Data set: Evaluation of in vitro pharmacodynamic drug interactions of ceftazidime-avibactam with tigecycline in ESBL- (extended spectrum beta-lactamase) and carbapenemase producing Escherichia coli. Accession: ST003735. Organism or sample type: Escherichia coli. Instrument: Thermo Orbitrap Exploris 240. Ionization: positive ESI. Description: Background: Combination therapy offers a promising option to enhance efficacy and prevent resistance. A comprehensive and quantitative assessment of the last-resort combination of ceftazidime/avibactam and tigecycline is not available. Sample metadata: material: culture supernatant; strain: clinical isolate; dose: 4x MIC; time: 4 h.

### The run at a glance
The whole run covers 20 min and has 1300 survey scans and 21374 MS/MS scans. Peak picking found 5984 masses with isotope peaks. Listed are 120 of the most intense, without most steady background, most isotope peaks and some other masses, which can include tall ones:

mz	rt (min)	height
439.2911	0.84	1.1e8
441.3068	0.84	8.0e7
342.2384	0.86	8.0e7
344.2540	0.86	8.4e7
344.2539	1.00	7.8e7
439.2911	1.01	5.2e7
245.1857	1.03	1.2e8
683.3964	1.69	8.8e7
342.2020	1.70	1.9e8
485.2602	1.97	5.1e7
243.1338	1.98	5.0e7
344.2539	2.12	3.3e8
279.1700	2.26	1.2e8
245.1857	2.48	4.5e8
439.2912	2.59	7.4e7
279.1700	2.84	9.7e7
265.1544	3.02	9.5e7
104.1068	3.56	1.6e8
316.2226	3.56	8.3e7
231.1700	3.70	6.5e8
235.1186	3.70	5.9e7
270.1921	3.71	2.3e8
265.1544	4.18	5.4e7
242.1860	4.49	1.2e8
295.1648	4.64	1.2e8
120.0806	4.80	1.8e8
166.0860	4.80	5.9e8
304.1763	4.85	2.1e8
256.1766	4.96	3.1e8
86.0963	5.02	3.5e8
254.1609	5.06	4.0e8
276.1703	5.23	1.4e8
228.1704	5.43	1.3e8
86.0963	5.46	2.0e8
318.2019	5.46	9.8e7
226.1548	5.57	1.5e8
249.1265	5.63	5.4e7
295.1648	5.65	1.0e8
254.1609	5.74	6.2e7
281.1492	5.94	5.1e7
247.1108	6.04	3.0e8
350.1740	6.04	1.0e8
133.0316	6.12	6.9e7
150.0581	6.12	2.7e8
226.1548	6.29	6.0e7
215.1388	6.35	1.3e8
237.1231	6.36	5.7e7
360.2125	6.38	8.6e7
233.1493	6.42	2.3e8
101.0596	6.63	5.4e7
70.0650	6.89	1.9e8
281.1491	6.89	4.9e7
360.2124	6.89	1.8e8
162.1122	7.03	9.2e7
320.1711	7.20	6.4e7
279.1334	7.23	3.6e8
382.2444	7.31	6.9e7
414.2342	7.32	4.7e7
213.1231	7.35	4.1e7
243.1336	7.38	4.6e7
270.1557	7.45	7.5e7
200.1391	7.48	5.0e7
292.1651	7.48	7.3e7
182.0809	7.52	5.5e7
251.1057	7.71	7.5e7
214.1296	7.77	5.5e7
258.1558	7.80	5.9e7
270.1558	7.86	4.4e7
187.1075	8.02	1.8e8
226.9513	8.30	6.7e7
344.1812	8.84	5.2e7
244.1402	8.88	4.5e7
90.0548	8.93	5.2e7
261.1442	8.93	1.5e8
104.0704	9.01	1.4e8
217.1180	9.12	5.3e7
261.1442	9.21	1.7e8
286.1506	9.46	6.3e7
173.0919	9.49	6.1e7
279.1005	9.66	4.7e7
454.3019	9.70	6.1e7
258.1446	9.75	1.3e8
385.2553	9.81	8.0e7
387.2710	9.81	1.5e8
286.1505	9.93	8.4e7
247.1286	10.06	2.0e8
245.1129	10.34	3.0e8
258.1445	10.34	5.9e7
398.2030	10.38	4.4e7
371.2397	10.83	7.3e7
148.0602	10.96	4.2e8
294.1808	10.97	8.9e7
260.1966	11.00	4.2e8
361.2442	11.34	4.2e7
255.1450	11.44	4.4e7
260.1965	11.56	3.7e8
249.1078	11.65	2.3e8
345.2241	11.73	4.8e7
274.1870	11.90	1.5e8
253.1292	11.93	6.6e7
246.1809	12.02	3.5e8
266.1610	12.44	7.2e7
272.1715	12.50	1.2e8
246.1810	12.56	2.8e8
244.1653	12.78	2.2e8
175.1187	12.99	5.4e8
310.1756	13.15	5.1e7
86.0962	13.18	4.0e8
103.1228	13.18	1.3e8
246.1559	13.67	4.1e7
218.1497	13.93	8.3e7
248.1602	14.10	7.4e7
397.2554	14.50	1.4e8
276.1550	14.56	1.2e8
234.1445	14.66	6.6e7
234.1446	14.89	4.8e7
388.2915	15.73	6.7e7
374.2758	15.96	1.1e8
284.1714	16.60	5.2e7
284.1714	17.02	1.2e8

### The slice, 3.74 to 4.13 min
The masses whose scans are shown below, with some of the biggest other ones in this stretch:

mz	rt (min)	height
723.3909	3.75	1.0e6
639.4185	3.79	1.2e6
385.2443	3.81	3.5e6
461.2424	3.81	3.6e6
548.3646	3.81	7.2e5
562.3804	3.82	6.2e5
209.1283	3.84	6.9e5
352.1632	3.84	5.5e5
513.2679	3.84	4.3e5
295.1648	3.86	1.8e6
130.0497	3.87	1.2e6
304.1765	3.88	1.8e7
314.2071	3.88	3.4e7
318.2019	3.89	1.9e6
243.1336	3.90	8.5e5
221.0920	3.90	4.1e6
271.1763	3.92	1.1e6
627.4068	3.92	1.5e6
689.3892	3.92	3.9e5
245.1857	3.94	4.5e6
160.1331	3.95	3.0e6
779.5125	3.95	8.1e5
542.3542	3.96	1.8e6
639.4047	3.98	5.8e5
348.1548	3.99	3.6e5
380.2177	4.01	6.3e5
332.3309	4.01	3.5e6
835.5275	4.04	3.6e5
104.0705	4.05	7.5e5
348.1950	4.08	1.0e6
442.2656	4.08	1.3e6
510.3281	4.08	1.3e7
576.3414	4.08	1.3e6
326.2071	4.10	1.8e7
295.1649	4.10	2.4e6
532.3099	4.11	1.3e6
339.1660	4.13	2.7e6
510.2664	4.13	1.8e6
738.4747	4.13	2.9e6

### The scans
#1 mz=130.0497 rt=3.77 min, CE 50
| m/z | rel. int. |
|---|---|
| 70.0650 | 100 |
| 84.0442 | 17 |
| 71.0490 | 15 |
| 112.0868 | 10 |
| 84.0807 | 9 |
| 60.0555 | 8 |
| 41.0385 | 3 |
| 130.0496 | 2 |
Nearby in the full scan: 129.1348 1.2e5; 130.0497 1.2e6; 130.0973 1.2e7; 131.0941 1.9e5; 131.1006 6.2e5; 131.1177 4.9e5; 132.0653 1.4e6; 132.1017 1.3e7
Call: Ion formula C5H8NO3+; adduct and structure open. (p = 1.00).
Annotated peaks: 71.0490 = C4H7O+ (loss of CHNO2); 84.0442 = C4H6NO+ (loss of CH2O2); 130.0496 = C5H8NO3+ (precursor)
Chance of each structure: Pyroglutamic acid, O=C1CCC(C(=O)O)N1 as [M+H]+ (37%); glutamic acid, NC(CCC(=O)O)C(=O)O as [M+H-H2O]+ (9%); 4-Oxoproline, O=C1CNC(C(=O)O)C1 as [M+H]+ (4%); something else (50%)

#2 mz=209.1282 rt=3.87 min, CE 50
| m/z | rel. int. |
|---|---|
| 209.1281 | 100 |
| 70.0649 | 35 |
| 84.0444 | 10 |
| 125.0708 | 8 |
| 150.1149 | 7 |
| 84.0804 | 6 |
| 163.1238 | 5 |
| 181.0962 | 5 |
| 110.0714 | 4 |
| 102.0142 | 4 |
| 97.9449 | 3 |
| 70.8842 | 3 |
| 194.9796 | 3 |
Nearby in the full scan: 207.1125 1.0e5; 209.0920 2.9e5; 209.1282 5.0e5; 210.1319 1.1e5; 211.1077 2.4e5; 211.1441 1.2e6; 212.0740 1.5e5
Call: Ion formula C11H17N2O2+; adduct and structure open. (p = 0.96).
Annotated peaks: 70.0649 = C4H8N+ (loss of C7H9NO2); 84.0444 = C4H6NO+ (loss of C7H11NO); 84.0804 = C5H10N+ (loss of C6H7NO2); 125.0708 = C6H9N2O+ (loss of C5H8O); 150.1149 = C9H14N2+•; 163.1238 = C10H15N2+ (loss of CH2O2); 181.0962 = C9H13N2O2+ (loss of C2H4); 209.1281 = C11H17N2O2+ (precursor)

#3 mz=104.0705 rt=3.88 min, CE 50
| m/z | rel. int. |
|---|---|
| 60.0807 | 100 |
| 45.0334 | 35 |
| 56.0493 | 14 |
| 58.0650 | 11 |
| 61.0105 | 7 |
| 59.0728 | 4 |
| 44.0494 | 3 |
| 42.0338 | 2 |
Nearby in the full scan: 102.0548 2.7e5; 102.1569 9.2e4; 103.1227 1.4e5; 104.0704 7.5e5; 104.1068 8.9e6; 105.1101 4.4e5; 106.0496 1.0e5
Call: Ion C4H10NO2+, likely [M+H]+ of C4H9NO2; structure open. (p = 0.95).
Annotated peaks: 45.0334 = C2H5O+ (loss of C2H5NO); 56.0493 = C3H6N+ (loss of CH4O2); 58.0650 = C3H8N+ (loss of CH2O2); 60.0807 = C3H10N+ (loss of CO2)
Chance of each structure: 3-aminoisobutanoic acid, CC(CN)C(=O)O as [M+H]+ (10%); carboxy(trimethyl)azanium, C[N+](C)(C)C(=O)O as [M]+ (6%); gamma-Aminobutyric acid, NCCCC(=O)O as [M+H]+ (4%); something else (80%)

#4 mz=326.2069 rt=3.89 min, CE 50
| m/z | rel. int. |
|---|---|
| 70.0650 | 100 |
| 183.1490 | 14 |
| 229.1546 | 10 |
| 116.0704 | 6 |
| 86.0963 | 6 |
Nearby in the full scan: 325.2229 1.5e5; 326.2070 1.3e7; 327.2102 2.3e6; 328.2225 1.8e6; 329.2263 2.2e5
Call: Ion C16H28N3O4+, likely [M+H]+ of C16H27N3O4; structure open. (p = 0.99).
Annotated peaks: 70.0650 = C4H8N+; 86.0963 = C5H12N+; 116.0704 = C5H10NO2+; 183.1490 = C10H19N2O+ (loss of C6H9NO3); 229.1546 = C11H21N2O3+ (loss of C5H7NO)
Chance of each structure for C16H27N3O4 [M+H]+: Pro-Ile-Pro, CCC(C)C(NC(=O)C1CCCN1)C(=O)N1CCCC1C(=O)O (16%); Ile-Pro-Pro, CCC(C)C(N)C(=O)N1CCCC1C(=O)N1CCCC1C(=O)O (8%); Pro-Leu-Pro, CC(C)CC(NC(=O)C1CCCN1)C(=O)N1CCCC1C(=O)O (7%); something else (69%)

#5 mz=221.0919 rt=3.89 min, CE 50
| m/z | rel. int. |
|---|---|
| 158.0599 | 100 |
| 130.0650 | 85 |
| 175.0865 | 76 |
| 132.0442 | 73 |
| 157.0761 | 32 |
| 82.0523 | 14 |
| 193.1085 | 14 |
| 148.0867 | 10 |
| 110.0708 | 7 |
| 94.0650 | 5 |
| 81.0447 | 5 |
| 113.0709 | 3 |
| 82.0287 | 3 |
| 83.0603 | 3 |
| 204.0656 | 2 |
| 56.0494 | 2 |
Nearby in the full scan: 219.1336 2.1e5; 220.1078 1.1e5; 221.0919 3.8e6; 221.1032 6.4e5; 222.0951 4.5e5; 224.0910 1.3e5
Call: Ion C11H13N2O3+, likely [M+H]+ of C11H12N2O3; structure open. (p = 0.93).
Annotated peaks: 81.0447 = C4H5N2+ (loss of C7H8O3); 94.0650 = C6H8N+ (loss of C5H5NO3); 130.0650 = C9H8N+ (loss of C2H5NO3); 132.0442 = C8H6NO+ (loss of C3H7NO2); 157.0761 = C10H9N2+ (loss of CH2O2 + H2O); 158.0599 = C10H8NO+ (loss of CH5NO2); 175.0865 = C10H11N2O+ (loss of CH2O2)
Chance of each structure for C11H12N2O3 [M+H]+: Oxindolylalanine, NC(CC1C(=O)Nc2ccccc21)C(=O)O (48%); O=C(O)C1CC2c3ccccc3NOC2N1 (4%); 2-(3-amino-2-oxo-3,4-dihydro-1H-quinolin-4-yl)acetic acid, NC1C(=O)Nc2ccccc2C1CC(=O)O (4%); O=C(O)C1CC2(O)c3ccccc3NC2N1 (3%); something else (41%)

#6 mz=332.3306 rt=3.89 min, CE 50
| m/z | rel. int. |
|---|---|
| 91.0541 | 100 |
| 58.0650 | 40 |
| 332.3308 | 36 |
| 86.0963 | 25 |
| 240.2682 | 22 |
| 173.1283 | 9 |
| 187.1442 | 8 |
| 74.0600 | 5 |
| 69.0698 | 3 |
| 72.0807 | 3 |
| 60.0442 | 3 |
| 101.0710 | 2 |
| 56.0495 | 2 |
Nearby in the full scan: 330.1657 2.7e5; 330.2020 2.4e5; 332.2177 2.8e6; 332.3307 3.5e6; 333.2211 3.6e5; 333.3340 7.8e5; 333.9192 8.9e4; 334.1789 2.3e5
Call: Ion formula C23H42N+; adduct and structure open. (p = 1.00).
Annotated peaks: 58.0650 = C3H8N+; 86.0963 = C5H12N+; 91.0541 = C7H7+; 240.2682 = C16H34N+ (loss of C7H8); 332.3308 = C23H42N+ (precursor)

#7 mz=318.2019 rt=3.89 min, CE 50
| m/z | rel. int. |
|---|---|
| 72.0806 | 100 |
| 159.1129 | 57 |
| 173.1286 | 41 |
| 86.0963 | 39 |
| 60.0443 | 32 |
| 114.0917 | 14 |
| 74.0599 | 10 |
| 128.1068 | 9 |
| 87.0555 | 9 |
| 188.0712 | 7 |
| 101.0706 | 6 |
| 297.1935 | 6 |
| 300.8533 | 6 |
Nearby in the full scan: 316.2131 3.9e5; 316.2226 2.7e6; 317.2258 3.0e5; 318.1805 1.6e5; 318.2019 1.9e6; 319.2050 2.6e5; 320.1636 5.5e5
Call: Ion C14H28N3O5+, likely [M+H]+ of C14H27N3O5; structure open. (p = 1.00). Class: Carboxylic acids and derivatives.
Annotated peaks: 60.0443 = C2H6NO+; 72.0806 = C4H10N+; 74.0599 = C3H8NO+; 86.0963 = C5H12N+; 87.0555 = C3H7N2O+; 101.0706 = C4H9N2O+; 114.0917 = C6H12NO+; 128.1068 = C7H14NO+ (loss of C7H14N2O4); 159.1129 = C7H15N2O2+ (loss of C7H13NO3); 173.1286 = C8H17N2O2+ (loss of C6H11NO3)
Chance of each structure for C14H27N3O5 [M+H]+: Ser-Val-Leu, CC(C)CC(NC(=O)C(NC(=O)C(N)CO)C(C)C)C(=O)O (12%); Ser-Leu-Val, CC(C)CC(NC(=O)C(N)CO)C(=O)NC(C(=O)O)C(C)C (6%); Ser-Val-Ile, CCC(C)C(NC(=O)C(NC(=O)C(N)CO)C(C)C)C(=O)O (4%); something else (78%)

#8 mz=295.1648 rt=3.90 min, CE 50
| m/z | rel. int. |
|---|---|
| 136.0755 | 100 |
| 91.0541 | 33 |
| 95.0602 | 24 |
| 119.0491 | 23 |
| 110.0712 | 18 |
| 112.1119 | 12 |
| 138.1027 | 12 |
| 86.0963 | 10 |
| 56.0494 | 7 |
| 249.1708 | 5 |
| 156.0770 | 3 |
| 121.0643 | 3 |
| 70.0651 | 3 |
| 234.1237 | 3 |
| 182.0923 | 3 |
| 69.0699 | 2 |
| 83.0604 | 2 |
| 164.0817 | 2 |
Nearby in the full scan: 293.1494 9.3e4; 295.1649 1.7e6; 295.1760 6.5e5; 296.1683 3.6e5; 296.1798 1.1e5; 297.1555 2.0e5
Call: Formula C15H22N2O4, ion [M+H]+. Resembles H-Tyr-Ile-OH (CCC(C)C(NC(=O)C(N)Cc1ccc(O)cc1)C(=O)O) but not peak for peak; possibly an isomer. The spectrum does not separate it from H-Tyr-Leu-OH (CC(C)CC(NC(=O)C(N)Cc1ccc(O)cc1)C(=O)O).
Annotated peaks: 86.0963 = C5H12N+; 91.0541 = C7H7+; 119.0491 = C8H7O+ (loss of C7H16N2O3); 121.0643 = C8H9O+ (loss of C7H14N2O3); 136.0755 = C8H10NO+ (loss of C7H13NO3)

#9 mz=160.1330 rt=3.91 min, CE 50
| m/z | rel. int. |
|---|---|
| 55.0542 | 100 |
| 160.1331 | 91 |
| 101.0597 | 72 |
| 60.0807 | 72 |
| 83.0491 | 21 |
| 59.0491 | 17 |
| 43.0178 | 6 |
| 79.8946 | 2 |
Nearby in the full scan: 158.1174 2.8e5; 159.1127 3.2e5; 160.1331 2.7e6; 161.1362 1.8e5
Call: Ion formula C8H18NO2+; adduct and structure open. (p = 1.00).
Annotated peaks: 43.0178 = C2H3O+ (loss of C6H15NO); 55.0542 = C4H7+ (loss of C4H11NO2); 59.0491 = C3H7O+ (loss of C5H11NO); 60.0807 = C3H10N+ (loss of C5H8O2); 83.0491 = C5H7O+; 101.0597 = C5H9O2+ (loss of C3H9N); 160.1331 = C8H18NO2+ (precursor)

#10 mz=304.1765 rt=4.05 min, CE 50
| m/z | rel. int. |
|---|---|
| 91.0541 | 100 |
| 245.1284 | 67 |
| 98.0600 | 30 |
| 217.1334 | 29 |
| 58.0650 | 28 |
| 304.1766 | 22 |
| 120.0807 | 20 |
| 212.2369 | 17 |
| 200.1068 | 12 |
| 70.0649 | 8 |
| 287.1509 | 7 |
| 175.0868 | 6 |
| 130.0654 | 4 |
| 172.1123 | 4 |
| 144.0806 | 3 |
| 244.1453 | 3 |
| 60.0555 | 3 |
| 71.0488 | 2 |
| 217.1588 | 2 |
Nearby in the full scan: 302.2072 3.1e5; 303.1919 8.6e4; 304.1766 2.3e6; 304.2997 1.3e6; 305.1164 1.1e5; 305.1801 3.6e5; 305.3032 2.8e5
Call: Likely N=C(N)NCCCC1NC(=O)C(Cc2ccccc2)NC1=O or a close isomer (C15H21N5O2, [M+H]+). (p = 0.77). Class: Carboxylic acids and derivatives.
Annotated peaks: 58.0650 = C3H8N+; 70.0649 = C4H8N+; 91.0541 = C7H7+; 98.0600 = C5H8NO+; 120.0807 = C8H10N+ (loss of C7H12N4O2); 130.0654 = C9H8N+ (loss of C6H14N4O2); 175.0868 = C10H11N2O+ (loss of C5H11N3O); 200.1068 = C13H14NO+ (loss of C2H8N4O); 217.1334 = C13H17N2O+ (loss of C2H5N3O); 245.1284 = C14H17N2O2+ (loss of CH5N3); 287.1509 = C15H19N4O2+ (loss of NH3); 304.1766 = C15H22N5O2+ (precursor)

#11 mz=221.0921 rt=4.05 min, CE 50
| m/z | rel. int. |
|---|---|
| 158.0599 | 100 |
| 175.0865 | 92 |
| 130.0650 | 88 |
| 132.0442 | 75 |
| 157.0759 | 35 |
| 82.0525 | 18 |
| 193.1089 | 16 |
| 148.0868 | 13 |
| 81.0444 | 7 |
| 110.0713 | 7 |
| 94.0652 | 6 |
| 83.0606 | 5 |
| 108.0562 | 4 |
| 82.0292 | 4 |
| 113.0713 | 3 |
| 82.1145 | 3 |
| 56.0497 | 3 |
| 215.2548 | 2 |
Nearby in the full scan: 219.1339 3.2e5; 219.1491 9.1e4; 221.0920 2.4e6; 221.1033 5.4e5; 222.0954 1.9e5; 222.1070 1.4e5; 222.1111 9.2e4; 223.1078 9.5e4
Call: [M+H]+ of C11H12N2O3; best candidate, uncertain: Oxindolylalanine, NC(CC1C(=O)Nc2ccccc21)C(=O)O. (p = 0.58).
Annotated peaks: 81.0444 = C4H5N2+ (loss of C7H8O3); 83.0606 = C4H7N2+ (loss of C7H6O3); 94.0652 = C6H8N+ (loss of C5H5NO3); 130.0650 = C9H8N+ (loss of C2H5NO3); 132.0442 = C8H6NO+ (loss of C3H7NO2); 157.0759 = C10H9N2+ (loss of CH2O2 + H2O); 158.0599 = C10H8NO+ (loss of CH5NO2); 175.0865 = C10H11N2O+ (loss of CH2O2)
Chance of each structure for C11H12N2O3 [M+H]+: Oxindolylalanine, NC(CC1C(=O)Nc2ccccc21)C(=O)O (58%); O=C(O)C1CC2c3ccccc3NOC2N1 (6%); O=C(O)C1CC2(O)c3ccccc3NC2N1 (5%); something else (31%)

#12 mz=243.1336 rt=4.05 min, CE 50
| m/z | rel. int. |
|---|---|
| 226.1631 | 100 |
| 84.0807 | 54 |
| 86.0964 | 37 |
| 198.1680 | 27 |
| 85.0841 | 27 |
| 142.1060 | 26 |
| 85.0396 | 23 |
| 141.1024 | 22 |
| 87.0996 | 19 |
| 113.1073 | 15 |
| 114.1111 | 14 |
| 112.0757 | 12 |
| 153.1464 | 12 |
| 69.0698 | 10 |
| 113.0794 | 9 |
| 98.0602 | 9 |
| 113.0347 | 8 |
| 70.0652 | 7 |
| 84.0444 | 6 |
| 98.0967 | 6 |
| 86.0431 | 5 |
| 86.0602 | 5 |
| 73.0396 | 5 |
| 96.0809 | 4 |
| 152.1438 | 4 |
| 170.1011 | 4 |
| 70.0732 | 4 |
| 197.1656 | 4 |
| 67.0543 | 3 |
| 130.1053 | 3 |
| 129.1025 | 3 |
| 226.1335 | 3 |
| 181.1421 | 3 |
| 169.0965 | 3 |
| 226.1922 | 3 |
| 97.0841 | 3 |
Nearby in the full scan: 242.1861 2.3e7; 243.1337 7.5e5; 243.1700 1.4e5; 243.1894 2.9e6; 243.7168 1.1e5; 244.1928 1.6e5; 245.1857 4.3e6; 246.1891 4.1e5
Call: Ion C11H19N2O4+, likely [M+H]+ of C11H18N2O4; structure open. The spectrum may be mixed.

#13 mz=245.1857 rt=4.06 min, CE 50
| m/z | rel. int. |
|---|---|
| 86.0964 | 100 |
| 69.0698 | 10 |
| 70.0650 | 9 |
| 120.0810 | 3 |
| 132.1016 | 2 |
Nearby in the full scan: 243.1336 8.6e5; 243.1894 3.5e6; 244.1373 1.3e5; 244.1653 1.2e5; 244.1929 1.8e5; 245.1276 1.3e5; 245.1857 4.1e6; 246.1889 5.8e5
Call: [M+H]+ of C12H24N2O3; a weak lead is H-Leu-Ile-OH, CCC(C)C(NC(=O)C(N)CC(C)C)C(=O)O or something close to it. (p = 0.58).
Annotated peaks: 69.0698 = C5H9+ (loss of C7H16N2O3); 70.0650 = C4H8N+ (loss of C8H17NO3); 86.0964 = C5H12N+ (loss of C7H13NO3)

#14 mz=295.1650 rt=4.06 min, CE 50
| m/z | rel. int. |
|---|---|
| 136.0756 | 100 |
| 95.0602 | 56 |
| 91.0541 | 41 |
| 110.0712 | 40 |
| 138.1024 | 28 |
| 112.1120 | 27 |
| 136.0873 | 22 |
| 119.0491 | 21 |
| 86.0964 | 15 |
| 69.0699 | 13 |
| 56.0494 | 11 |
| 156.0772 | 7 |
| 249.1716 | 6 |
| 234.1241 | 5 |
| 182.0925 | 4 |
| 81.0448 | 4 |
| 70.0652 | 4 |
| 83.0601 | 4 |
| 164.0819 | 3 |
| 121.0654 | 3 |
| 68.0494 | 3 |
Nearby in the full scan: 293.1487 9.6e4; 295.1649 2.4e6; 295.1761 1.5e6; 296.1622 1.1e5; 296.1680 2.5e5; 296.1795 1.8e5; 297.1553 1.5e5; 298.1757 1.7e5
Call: [M+H]+ of C15H22N2O4; a weak lead is H-Tyr-Ile-OH, CCC(C)C(NC(=O)C(N)Cc1ccc(O)cc1)C(=O)O or something close to it. (p = 0.61).
Annotated peaks: 56.0494 = C3H6N+; 69.0699 = C5H9+; 70.0652 = C4H8N+; 81.0448 = C4H5N2+; 86.0964 = C5H12N+; 91.0541 = C7H7+; 95.0602 = C5H7N2+; 112.1120 = C7H14N+ (loss of C8H9NO4); 119.0491 = C8H7O+ (loss of C7H16N2O3); 136.0756 = C8H10NO+ (loss of C7H13NO3); 136.0873 = C9H12O+•
Chance of each structure for C15H22N2O4 [M+H]+: H-Tyr-Ile-OH, CCC(C)C(NC(=O)C(N)Cc1ccc(O)cc1)C(=O)O (25%); H-Tyr-Leu-OH, CC(C)CC(NC(=O)C(N)Cc1ccc(O)cc1)C(=O)O (7%); something else (68%)

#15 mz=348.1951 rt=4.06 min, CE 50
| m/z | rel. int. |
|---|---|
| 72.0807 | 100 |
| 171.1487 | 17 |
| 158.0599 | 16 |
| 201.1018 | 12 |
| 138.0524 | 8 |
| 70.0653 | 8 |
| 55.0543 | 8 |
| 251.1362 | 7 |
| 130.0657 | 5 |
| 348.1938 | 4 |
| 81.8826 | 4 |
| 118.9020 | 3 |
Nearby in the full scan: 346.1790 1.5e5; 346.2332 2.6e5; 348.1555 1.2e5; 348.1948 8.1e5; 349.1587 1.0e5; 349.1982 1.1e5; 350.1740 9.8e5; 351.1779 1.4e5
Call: Ion formula probably C15H30N3O4S+. (p = 0.61).
Annotated peaks: 55.0543 = C4H7+; 70.0653 = C4H8N+; 72.0807 = C4H10N+; 130.0657 = C9H8N+; 158.0599 = C10H8NO+; 171.1487 = C9H19N2O+ (loss of C6H11NO3S); 201.1018 = C12H13N2O+; 348.1938 = C15H30N3O4S+ (precursor)
Chance of each structure for C15H29N3O4S [M+H]+: Val-Val-Met, CSCCC(NC(=O)C(NC(=O)C(N)C(C)C)C(C)C)C(=O)O (49%); something else (51%)

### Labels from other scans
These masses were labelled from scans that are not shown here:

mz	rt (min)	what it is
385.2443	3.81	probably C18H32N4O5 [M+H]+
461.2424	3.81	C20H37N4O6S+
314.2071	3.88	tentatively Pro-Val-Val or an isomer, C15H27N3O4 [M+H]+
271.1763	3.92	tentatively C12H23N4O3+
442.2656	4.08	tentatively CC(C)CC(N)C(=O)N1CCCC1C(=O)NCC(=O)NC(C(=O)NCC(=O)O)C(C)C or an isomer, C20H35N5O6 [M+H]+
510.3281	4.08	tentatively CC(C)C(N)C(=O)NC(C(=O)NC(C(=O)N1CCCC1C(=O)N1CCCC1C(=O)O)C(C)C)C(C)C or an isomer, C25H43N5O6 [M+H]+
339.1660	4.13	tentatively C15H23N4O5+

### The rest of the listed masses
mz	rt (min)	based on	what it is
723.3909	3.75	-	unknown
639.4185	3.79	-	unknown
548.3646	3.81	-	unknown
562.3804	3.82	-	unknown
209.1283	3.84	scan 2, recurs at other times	C11H17N2O2+ (perhaps background, or a peak's tail)
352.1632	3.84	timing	probably [M+K]+ of the molecule that gives 314.2071 (tentatively Pro-Val-Val or an isomer)
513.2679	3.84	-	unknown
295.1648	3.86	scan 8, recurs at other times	tentatively H-Tyr-Ile-OH or an isomer, C15H22N2O4 [M+H]+ (perhaps background, or a peak's tail)
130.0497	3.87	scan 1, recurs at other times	C5H8NO3+ (perhaps background, or a peak's tail)
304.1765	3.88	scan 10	likely N=C(N)NCCCC1NC(=O)C(Cc2ccccc2)NC1=O or an isomer, C15H21N5O2 [M+H]+
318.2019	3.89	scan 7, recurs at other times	probably C14H27N3O5 [M+H]+ (perhaps background, or a peak's tail)
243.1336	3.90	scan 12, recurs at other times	probably C11H18N2O4 [M+H]+ (the spectrum may be mixed) (perhaps background, or a peak's tail)
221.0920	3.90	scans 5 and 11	tentatively Oxindolylalanine, C11H12N2O3 [M+H]+
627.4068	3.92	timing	probably [2M+H]+ of the molecule that gives 314.2071 (tentatively Pro-Val-Val or an isomer)
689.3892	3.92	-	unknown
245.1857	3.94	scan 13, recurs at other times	tentatively H-Leu-Ile-OH or an isomer, C12H24N2O3 [M+H]+ (perhaps background, or a peak's tail)
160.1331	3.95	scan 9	C8H18NO2+
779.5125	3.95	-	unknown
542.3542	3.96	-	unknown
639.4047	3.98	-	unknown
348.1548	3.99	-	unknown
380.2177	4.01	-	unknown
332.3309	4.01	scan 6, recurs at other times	C23H42N+ (perhaps background, or a peak's tail)
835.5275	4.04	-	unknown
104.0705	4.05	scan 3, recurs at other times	probably C4H9NO2 [M+H]+ (perhaps background, or a peak's tail)
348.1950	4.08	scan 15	tentatively C15H30N3O4S+
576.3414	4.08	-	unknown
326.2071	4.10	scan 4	probably C16H27N3O4 [M+H]+
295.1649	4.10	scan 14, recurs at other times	tentatively H-Tyr-Ile-OH or an isomer, C15H22N2O4 [M+H]+ (perhaps background, or a peak's tail)
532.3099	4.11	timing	probably [M+Na]+ of the molecule that gives 510.3281 (C25H43N5O6)
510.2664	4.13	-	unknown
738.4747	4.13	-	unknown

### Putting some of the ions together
- At 3.88 min, 3 masses probably come from one molecule, tentatively Pro-Val-Val or an isomer (C15H27N3O4): 314.2071 [M+H]+, 352.1632 [M+K]+ and 627.4068 [2M+H]+.
- At 4.08 min, 2 masses probably come from one molecule, tentatively CC(C)C(N)C(=O)NC(C(=O)NC(C(=O)N1CCCC1C(=O)N1CCCC1C(=O)O)C(C)C)C(C)C or an isomer (C25H43N5O6): 510.3281 [M+H]+ and 532.3099 [M+Na]+.